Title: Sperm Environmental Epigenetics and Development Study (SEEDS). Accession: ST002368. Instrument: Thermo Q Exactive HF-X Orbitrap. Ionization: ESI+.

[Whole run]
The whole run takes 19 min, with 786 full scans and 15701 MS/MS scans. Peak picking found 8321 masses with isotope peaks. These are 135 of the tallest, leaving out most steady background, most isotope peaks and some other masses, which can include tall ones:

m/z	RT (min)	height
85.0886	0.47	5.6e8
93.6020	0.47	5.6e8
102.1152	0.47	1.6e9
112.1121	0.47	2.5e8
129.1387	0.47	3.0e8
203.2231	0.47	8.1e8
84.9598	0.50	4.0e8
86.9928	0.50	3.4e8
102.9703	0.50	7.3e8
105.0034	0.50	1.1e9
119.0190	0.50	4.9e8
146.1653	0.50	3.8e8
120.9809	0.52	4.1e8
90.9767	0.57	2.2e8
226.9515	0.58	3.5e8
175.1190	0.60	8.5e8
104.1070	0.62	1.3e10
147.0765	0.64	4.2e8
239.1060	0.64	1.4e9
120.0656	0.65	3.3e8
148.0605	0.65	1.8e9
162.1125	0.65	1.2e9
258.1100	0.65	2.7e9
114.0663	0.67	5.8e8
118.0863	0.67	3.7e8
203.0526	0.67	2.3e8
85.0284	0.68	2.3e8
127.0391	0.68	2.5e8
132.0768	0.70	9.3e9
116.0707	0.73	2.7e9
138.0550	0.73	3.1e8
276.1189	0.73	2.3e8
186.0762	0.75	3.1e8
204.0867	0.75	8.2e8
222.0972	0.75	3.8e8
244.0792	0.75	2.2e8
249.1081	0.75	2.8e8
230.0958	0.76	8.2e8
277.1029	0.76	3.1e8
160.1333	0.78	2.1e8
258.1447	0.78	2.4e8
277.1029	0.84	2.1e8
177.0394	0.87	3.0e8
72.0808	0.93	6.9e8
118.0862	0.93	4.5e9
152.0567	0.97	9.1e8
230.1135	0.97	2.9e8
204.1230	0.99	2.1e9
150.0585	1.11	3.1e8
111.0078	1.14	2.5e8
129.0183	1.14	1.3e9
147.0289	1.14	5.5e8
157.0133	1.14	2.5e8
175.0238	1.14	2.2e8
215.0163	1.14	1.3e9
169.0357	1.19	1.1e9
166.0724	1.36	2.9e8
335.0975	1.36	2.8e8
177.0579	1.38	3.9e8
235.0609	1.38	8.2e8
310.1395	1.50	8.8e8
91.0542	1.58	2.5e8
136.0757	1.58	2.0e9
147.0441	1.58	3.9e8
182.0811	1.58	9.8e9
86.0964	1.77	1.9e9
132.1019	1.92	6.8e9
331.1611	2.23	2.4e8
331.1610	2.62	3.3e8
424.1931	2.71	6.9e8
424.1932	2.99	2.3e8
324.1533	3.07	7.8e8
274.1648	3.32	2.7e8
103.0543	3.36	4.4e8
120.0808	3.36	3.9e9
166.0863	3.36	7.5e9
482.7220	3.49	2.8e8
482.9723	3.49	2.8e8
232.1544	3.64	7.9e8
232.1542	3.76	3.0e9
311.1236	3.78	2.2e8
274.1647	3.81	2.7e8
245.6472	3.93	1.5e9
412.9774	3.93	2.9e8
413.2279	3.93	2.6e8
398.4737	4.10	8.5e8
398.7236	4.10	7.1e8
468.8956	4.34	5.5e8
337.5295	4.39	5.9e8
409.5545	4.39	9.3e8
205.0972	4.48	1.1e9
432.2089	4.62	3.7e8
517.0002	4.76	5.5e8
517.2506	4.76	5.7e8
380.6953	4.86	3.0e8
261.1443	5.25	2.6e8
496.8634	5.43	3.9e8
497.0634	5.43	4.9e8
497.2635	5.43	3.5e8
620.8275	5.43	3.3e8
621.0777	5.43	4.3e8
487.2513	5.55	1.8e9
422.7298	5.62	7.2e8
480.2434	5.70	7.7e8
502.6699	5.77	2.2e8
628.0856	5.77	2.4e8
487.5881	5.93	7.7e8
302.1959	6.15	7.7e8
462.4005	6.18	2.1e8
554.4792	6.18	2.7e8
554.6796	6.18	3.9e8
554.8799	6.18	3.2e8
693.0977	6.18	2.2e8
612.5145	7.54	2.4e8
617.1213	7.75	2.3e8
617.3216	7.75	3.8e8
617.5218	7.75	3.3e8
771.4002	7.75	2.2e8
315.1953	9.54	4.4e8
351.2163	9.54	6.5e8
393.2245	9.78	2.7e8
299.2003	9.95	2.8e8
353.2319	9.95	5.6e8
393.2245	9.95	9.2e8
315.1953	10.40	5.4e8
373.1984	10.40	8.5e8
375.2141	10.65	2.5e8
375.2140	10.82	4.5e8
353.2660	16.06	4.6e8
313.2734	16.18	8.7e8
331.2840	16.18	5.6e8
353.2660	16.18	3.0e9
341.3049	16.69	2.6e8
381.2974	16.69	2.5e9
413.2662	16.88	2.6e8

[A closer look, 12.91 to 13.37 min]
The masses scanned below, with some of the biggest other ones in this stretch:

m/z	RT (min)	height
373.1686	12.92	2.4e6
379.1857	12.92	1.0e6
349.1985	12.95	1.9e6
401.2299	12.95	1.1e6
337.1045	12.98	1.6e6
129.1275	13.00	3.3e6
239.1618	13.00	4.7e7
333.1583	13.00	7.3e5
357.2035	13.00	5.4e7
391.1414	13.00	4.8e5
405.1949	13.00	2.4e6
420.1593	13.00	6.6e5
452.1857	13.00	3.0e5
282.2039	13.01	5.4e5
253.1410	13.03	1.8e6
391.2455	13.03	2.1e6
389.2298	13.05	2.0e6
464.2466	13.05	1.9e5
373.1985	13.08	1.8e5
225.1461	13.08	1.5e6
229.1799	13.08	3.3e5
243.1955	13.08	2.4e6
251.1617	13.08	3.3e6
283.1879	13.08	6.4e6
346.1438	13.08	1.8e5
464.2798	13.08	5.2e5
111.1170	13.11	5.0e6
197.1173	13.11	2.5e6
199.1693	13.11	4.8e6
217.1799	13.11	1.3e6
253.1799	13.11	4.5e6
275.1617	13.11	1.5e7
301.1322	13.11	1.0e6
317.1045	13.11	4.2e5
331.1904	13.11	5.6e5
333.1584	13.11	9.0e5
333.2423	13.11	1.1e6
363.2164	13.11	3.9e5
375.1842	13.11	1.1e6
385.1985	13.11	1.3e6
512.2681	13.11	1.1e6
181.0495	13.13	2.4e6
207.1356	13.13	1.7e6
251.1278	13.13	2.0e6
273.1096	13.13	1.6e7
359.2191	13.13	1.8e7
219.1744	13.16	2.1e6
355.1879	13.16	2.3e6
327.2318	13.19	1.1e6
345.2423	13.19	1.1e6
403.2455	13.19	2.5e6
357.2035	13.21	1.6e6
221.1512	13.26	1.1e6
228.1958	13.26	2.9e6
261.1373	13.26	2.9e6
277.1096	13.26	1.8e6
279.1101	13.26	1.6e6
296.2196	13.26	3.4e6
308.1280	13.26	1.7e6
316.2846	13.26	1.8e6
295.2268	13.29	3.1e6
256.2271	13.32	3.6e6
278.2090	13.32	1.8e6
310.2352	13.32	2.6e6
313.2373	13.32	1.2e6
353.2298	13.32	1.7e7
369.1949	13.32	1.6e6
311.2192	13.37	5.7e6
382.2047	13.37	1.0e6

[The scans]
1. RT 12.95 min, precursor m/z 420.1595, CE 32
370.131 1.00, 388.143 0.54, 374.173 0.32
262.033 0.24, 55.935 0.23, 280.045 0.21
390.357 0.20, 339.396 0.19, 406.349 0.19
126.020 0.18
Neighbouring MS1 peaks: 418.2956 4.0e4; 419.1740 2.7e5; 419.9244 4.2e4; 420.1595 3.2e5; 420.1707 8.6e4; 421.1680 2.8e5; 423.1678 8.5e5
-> Likely iron adduct ion: FeC18H35NO4Cl+.

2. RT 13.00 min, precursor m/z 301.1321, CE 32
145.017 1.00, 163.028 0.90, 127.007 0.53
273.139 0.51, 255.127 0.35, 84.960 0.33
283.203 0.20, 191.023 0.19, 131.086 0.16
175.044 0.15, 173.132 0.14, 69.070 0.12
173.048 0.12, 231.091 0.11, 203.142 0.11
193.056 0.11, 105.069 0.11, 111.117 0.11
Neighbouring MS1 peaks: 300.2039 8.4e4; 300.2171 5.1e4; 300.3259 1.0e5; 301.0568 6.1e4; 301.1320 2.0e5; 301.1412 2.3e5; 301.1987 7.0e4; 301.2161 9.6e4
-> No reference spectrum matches. No confident formula. Losses from the precursor: CH2O2 to 255.127. By mass alone: 131.086 C10H11+, 111.117 C8H15+, 105.069 C8H9+, 69.070 C5H9+. The spectrum may be mixed.

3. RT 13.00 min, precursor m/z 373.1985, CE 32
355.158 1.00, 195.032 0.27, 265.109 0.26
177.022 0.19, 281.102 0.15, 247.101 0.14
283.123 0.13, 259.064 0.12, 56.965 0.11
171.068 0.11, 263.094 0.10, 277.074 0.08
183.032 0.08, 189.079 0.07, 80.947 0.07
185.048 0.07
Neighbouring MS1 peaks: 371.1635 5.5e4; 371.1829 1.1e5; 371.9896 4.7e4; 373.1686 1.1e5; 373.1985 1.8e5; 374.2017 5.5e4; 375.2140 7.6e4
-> Ion formula probably C20H30NaO5+. Another ion of the same compound would help confirm this.

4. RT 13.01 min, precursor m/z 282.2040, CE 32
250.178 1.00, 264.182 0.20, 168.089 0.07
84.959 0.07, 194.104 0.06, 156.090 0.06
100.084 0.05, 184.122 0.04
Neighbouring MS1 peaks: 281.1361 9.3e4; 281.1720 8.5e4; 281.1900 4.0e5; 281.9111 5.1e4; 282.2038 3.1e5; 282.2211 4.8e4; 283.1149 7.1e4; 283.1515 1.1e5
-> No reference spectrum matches. No confident formula. Losses from the precursor: CH4O to 250.178.

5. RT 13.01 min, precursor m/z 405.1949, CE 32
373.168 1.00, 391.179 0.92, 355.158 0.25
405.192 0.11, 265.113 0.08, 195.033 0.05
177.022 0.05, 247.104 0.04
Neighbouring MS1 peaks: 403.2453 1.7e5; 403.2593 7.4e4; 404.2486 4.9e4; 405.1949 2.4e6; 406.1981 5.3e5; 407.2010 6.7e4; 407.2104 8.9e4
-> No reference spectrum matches. Tentative formulas, best first: C20H26FN4O4+, score 0.49; C20H29N4O3S+, score 0.08. Losses from the precursor: CH4O to 373.168.

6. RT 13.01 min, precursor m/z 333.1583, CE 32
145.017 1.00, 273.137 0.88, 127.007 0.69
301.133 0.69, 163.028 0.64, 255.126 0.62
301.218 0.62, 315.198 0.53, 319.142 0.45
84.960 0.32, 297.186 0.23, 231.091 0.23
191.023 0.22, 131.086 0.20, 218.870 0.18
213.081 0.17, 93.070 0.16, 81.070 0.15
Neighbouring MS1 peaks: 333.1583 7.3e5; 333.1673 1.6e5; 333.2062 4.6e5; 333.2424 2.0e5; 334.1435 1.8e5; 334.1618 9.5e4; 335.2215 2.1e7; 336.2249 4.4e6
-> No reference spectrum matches. No confident formula. Losses from the precursor: CH4O to 301.133, C2H4O2 to 273.137. By mass alone: 93.070 C7H9+, 81.070 C6H9+. The spectrum may be mixed.

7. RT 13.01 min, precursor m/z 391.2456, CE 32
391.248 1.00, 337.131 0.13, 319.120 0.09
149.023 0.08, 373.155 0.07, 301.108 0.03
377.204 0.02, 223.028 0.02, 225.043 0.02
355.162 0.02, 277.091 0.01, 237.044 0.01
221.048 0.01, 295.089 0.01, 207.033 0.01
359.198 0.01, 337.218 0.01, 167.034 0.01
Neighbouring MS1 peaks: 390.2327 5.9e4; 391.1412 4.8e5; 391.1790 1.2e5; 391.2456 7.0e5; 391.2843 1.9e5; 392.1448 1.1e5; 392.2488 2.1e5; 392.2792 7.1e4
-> Ion formula C21H36NaO5+; adduct and structure open. This scan alone may not settle the call. The spectrum may be mixed.

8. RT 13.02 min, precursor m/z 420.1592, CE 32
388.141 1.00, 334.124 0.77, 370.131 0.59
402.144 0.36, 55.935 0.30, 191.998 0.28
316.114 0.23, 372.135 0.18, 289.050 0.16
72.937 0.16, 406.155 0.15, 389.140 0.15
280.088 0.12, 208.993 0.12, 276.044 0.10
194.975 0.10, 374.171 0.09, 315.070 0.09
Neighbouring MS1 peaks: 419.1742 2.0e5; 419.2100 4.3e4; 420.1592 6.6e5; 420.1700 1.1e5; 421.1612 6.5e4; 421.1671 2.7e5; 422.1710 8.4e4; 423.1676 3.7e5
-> Likely iron adduct ion: FeC18H35NO4Cl+.

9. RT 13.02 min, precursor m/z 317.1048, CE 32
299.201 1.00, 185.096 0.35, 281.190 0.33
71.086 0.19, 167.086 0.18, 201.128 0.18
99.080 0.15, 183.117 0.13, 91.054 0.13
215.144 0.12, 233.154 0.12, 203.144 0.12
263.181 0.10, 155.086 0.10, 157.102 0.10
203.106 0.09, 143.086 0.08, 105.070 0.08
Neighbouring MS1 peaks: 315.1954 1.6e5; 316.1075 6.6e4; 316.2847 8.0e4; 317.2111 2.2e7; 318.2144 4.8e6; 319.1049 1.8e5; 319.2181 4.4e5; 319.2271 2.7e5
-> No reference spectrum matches. No confident formula. By mass alone: 157.102 C12H13+, 155.086 C12H11+, 143.086 C11H11+, 105.070 C8H9+, 99.080 C6H11O+, 91.054 C7H7+, 71.086 C5H11+. The spectrum may be mixed.

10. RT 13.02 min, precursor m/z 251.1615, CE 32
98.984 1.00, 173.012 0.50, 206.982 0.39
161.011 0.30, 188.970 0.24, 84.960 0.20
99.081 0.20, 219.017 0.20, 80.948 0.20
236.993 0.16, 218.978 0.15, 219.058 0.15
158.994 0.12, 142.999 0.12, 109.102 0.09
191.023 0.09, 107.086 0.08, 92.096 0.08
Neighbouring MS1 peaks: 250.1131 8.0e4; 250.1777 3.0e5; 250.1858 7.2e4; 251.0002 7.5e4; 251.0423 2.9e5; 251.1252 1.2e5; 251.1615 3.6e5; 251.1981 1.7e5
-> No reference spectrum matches. No confident formula. By mass alone: 109.102 C8H13+, 99.081 C6H11O+. The spectrum may be mixed.

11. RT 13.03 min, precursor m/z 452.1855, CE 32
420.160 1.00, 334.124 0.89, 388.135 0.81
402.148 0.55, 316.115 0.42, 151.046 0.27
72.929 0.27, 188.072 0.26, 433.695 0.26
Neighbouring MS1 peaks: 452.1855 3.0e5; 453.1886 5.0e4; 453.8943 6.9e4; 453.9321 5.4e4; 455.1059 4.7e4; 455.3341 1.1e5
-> Likely iron adduct ion: FeC17H37N4O4Cl+. This scan alone may not settle the call.

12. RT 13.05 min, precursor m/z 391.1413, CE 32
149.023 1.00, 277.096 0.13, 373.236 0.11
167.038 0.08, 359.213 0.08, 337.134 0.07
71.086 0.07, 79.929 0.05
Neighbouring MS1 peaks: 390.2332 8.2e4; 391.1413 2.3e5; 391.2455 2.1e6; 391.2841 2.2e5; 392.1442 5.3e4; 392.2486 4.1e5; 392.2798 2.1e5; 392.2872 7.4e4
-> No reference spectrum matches. Tentative formulas, best first: C16H24N4NaO4S+, score 0.10. By mass alone: 71.086 C5H11+. The spectrum may be mixed.

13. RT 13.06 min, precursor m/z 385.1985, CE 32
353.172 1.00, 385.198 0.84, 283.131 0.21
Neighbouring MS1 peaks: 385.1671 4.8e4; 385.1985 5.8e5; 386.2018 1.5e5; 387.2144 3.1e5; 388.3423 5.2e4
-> Ion formula probably C21H30NaO5+.
Annotated peaks: 283.131: C16H20NaO3+; 353.172: C20H26NaO4+; 385.198: C21H30NaO5+ (precursor)
Candidates for C21H30O5 [M+Na]+, with the chance of each: 15% Eurotiumide G, CCCCCC1OC(OC)c2c3c(cc(O)c2C1OC)C=CC(C)(C)O3; 85% other

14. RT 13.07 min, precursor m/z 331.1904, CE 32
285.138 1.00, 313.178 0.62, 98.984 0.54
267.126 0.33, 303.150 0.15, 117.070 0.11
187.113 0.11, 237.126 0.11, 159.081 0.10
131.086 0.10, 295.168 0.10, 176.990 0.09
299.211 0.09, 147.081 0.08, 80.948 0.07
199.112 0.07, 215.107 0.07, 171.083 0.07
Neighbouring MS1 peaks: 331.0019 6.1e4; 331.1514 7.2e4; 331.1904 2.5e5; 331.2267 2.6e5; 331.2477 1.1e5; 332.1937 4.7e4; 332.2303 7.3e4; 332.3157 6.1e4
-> Ion formula C20H27O4+; adduct and structure open. This scan alone may not settle the call. Some main peaks are unassigned, so the spectrum may be mixed. The spectrum may be mixed.

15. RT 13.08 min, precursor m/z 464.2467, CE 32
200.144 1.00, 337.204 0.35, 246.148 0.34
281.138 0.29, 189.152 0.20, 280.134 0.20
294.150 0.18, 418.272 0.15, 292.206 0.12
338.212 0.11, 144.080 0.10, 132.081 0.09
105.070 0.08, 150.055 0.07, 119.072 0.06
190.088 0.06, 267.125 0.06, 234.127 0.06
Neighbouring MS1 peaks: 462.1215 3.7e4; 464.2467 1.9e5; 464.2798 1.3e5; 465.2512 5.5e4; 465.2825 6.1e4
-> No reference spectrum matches. No confident formula. By mass alone: 132.081 C9H10N+, 105.070 C8H9+.

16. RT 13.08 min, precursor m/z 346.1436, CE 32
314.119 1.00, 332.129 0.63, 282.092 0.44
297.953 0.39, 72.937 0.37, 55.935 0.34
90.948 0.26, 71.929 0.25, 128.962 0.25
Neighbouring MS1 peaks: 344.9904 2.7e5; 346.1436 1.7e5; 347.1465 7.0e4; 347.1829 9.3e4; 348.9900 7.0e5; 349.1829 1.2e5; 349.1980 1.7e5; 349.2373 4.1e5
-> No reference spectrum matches. Tentative formulas, best first: C22H20NO3+, score 0.60. Under C22H20NO3+: assigned product ions: 332.129 C21H18NO3+, 314.119 C21H16NO2+, 282.092 C20H12NO+. Losses from the precursor: CH4O to 314.119.

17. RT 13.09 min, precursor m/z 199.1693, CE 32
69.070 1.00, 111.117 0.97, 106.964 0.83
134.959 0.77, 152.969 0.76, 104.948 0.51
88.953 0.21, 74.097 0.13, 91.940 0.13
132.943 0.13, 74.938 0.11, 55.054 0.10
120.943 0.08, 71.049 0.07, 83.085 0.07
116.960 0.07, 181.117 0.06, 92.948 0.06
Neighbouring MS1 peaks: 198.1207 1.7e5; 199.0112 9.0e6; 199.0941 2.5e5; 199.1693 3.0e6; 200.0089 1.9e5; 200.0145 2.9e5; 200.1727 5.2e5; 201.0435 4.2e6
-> Ion formula C12H23O2+; adduct and structure open. Some main peaks are unassigned, so the spectrum may be mixed. The spectrum may be mixed.

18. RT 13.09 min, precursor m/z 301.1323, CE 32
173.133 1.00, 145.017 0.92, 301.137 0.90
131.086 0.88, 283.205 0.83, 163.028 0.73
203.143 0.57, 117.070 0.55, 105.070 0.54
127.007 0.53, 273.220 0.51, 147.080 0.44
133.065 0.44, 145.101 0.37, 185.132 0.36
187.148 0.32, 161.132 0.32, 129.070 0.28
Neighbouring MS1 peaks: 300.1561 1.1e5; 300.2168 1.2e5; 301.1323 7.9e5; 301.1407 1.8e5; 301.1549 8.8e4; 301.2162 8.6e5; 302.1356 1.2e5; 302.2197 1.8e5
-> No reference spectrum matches. No confident formula. By mass alone: 161.132 C12H17+, 145.101 C11H13+, 131.086 C10H11+, 129.070 C10H9+, 117.070 C9H9+, 105.070 C8H9+. The spectrum may be mixed.

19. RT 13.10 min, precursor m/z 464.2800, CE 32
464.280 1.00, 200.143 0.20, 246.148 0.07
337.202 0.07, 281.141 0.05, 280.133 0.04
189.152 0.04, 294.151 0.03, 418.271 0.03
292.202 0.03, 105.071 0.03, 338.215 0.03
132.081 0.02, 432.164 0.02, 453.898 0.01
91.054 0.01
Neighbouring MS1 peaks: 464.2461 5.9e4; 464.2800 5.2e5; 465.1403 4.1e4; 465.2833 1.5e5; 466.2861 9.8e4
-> Ion C29H38NO4+, likely [M+H]+ of C29H37NO4; structure open.
Annotated peaks: 91.054: C7H7+; 105.071: C8H9+; 132.081: C9H10N+; 189.152: C13H19N+•; 200.143: C14H18N+; 280.133: C18H18NO2+; 281.141: C18H19NO2+•; 464.280: C29H38NO4+ (precursor)

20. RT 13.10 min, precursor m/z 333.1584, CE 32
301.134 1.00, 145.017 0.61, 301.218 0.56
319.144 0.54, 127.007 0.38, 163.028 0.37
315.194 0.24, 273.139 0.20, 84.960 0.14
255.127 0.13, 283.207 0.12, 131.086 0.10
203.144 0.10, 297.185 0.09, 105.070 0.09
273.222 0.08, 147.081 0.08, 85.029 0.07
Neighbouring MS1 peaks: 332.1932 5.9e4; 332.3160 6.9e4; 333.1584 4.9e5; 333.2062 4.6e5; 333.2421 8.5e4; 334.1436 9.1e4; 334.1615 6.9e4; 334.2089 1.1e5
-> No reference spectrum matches. No confident formula. By mass alone: 131.086 C10H11+, 105.070 C8H9+, 85.029 C4H5O2+. The spectrum may be mixed.

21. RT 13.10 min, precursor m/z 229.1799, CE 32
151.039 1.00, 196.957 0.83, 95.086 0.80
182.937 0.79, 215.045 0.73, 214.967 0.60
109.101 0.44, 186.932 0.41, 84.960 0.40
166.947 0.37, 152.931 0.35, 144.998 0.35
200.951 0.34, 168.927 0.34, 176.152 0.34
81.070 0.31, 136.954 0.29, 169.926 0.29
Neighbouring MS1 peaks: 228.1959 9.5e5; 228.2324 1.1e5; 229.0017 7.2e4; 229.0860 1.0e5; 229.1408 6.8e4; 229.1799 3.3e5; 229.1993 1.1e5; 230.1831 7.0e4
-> Ion formula probably C13H25O3+. This scan alone may not settle the call. Some main peaks are unassigned, so the spectrum may be mixed. The spectrum may be mixed.

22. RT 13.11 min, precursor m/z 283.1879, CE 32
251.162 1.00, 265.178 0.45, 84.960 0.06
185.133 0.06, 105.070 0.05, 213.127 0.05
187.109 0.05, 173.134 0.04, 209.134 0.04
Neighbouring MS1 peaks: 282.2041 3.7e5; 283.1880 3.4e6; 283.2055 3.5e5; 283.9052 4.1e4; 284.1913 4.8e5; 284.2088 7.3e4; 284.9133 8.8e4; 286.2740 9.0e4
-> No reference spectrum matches. No confident formula. Losses from the precursor: H2O to 265.178, CH4O to 251.162.

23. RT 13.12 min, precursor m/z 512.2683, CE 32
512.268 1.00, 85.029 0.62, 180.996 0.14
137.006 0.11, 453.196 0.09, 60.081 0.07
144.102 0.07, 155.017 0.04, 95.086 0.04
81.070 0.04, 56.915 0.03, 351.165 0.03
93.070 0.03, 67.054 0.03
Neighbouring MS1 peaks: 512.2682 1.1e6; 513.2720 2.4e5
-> Ion formula probably C26H42NO7S+. This scan alone may not settle the call.
Annotated peaks: 60.081: C3H10N+; 67.054: C5H7+; 81.070: C6H9+; 85.029: C4H5O2+; 93.070: C7H9+; 95.086: C7H11+; 137.006: C7H5OS+; 144.102: C7H14NO2+; 155.017: C7H7O2S+; 180.996: C8H5O3S+; 512.268: C26H42NO7S+ (precursor)
Candidates, with the chance of each: 17% CC(CCC(=O)NCC(=O)O)C1CCC2C3CC=C4CC(OS(=O)(=O)O)CCC4(C)C3CCC12C as [M+H]+; 3% CC(CCC(=O)NCC(=O)O)C1CCC2C3C(O)CC4CC(OS(=O)(=O)O)CCC4(C)C3CCC12C as [M+H-H2O]+; 80% other

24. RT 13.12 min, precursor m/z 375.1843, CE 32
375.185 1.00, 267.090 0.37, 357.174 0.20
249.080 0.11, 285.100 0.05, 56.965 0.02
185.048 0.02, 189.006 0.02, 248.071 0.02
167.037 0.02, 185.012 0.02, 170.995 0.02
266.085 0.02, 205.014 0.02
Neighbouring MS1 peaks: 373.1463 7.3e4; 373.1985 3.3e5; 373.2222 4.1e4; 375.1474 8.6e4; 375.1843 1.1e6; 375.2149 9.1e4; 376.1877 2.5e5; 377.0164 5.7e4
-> Reads as metal adduct ion.

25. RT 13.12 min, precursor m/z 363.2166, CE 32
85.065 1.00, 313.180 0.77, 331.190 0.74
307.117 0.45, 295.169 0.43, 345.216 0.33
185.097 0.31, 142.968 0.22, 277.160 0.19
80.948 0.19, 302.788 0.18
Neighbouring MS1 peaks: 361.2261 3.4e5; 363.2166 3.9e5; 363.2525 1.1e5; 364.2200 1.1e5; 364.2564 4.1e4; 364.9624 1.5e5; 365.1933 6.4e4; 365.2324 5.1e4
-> Ion formula C21H31O5+; adduct and structure open.
Annotated peaks: 85.065: C5H9O+; 185.097: C13H13O+; 295.169: C20H23O2+; 313.180: C20H25O3+; 331.190: C20H27O4+

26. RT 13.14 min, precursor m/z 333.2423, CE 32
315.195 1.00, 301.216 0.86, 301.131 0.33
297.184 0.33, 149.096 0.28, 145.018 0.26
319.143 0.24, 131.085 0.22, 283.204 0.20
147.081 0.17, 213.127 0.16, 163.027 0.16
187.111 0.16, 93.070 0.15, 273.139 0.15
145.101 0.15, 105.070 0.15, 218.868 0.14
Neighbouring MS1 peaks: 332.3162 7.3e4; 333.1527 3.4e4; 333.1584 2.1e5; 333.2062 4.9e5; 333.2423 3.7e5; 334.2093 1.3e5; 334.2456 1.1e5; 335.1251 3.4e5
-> Ion formula probably C21H33O3+. The spectrum may be mixed.
Annotated peaks: 93.070: C7H9+; 105.070: C8H9+; 131.085: C10H11+; 145.101: C11H13+; 147.081: C10H11O+; 149.096: C10H13O+; 187.111: C13H15O+; 301.216: C20H29O2+

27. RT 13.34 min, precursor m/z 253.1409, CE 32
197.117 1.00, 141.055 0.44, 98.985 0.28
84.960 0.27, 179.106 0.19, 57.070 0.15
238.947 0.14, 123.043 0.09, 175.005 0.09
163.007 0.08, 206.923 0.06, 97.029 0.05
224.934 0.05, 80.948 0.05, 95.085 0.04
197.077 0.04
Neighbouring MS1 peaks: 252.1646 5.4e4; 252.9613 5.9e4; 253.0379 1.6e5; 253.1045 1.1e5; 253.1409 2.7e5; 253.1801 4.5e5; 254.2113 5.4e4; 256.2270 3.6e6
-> Ion formula probably C12H22NaO4+. Another ion of the same compound would help confirm this. The spectrum may be mixed.
Annotated peaks: 57.070: C4H9+; 95.085: C7H11+; 97.029: C5H5O2+; 141.055: C7H9O3+; 179.106: C11H15O2+; 197.117: C11H17O3+

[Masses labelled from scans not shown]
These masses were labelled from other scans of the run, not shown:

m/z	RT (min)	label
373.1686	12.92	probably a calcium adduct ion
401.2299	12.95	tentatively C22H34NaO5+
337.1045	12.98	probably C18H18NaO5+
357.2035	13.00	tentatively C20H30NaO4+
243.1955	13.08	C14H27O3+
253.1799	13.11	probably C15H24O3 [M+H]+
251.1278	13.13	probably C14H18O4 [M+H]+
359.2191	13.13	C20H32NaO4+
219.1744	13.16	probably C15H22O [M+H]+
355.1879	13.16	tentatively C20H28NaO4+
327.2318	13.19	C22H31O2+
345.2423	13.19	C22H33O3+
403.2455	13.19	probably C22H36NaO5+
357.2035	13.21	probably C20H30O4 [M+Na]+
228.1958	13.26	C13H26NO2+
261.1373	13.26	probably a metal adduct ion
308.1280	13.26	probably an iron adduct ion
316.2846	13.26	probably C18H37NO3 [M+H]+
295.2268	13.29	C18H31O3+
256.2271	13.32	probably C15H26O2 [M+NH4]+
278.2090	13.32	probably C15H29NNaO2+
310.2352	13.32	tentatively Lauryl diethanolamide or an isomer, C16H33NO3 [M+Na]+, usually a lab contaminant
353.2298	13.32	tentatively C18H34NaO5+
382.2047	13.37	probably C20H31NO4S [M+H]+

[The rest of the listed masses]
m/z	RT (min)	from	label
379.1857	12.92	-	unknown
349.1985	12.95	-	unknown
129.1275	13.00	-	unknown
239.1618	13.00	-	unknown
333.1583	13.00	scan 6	unknown
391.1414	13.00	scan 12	unknown
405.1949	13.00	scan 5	unknown
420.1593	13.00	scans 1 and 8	probably an iron adduct ion
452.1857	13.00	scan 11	probably an iron adduct ion
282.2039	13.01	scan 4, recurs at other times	unknown (perhaps background, or a peak's tail)
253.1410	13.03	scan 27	tentatively C12H22NaO4+ (the spectrum may be mixed)
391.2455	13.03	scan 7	probably C21H36NaO5+ (the spectrum may be mixed)
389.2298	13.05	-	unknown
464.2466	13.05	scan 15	unknown
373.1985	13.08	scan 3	tentatively C20H30NaO5+
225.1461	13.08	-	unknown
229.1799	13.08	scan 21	tentatively C13H25O3+ (the spectrum may be mixed)
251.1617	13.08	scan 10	unknown
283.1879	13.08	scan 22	unknown
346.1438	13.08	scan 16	unknown
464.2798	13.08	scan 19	probably C29H37NO4 [M+H]+
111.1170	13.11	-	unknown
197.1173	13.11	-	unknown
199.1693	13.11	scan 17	probably C12H23O2+ (the spectrum may be mixed)
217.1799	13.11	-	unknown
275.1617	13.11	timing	probably [M+Na]+ of the molecule that gives 253.1799 (C15H24O3)
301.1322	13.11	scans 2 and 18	unknown
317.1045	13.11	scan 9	unknown
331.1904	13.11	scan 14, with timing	C20H27O4+, probably an in-source fragment of the molecule that gives 363.2164 (C21H31O5+)
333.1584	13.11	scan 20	unknown
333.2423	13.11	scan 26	tentatively C21H33O3+ (the spectrum may be mixed)
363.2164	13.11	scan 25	C21H31O5+
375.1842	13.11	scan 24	probably a metal adduct ion
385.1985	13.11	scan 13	tentatively C21H30NaO5+
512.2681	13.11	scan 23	tentatively C26H42NO7S+
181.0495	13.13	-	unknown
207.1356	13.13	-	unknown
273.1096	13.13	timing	probably [M+Na]+ of the molecule that gives 251.1278 (C14H18O4)
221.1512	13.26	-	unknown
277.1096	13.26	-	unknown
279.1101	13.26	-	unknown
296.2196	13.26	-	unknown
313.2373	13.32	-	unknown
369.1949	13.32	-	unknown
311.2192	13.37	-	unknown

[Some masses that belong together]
- At 13.11 min, 2 masses probably come from one molecule, C15H24O3: 253.1799 [M+H]+ and 275.1617 [M+Na]+.
- At 13.13 min, 2 masses probably come from one molecule, C14H18O4: 251.1278 [M+H]+ and 273.1096 [M+Na]+.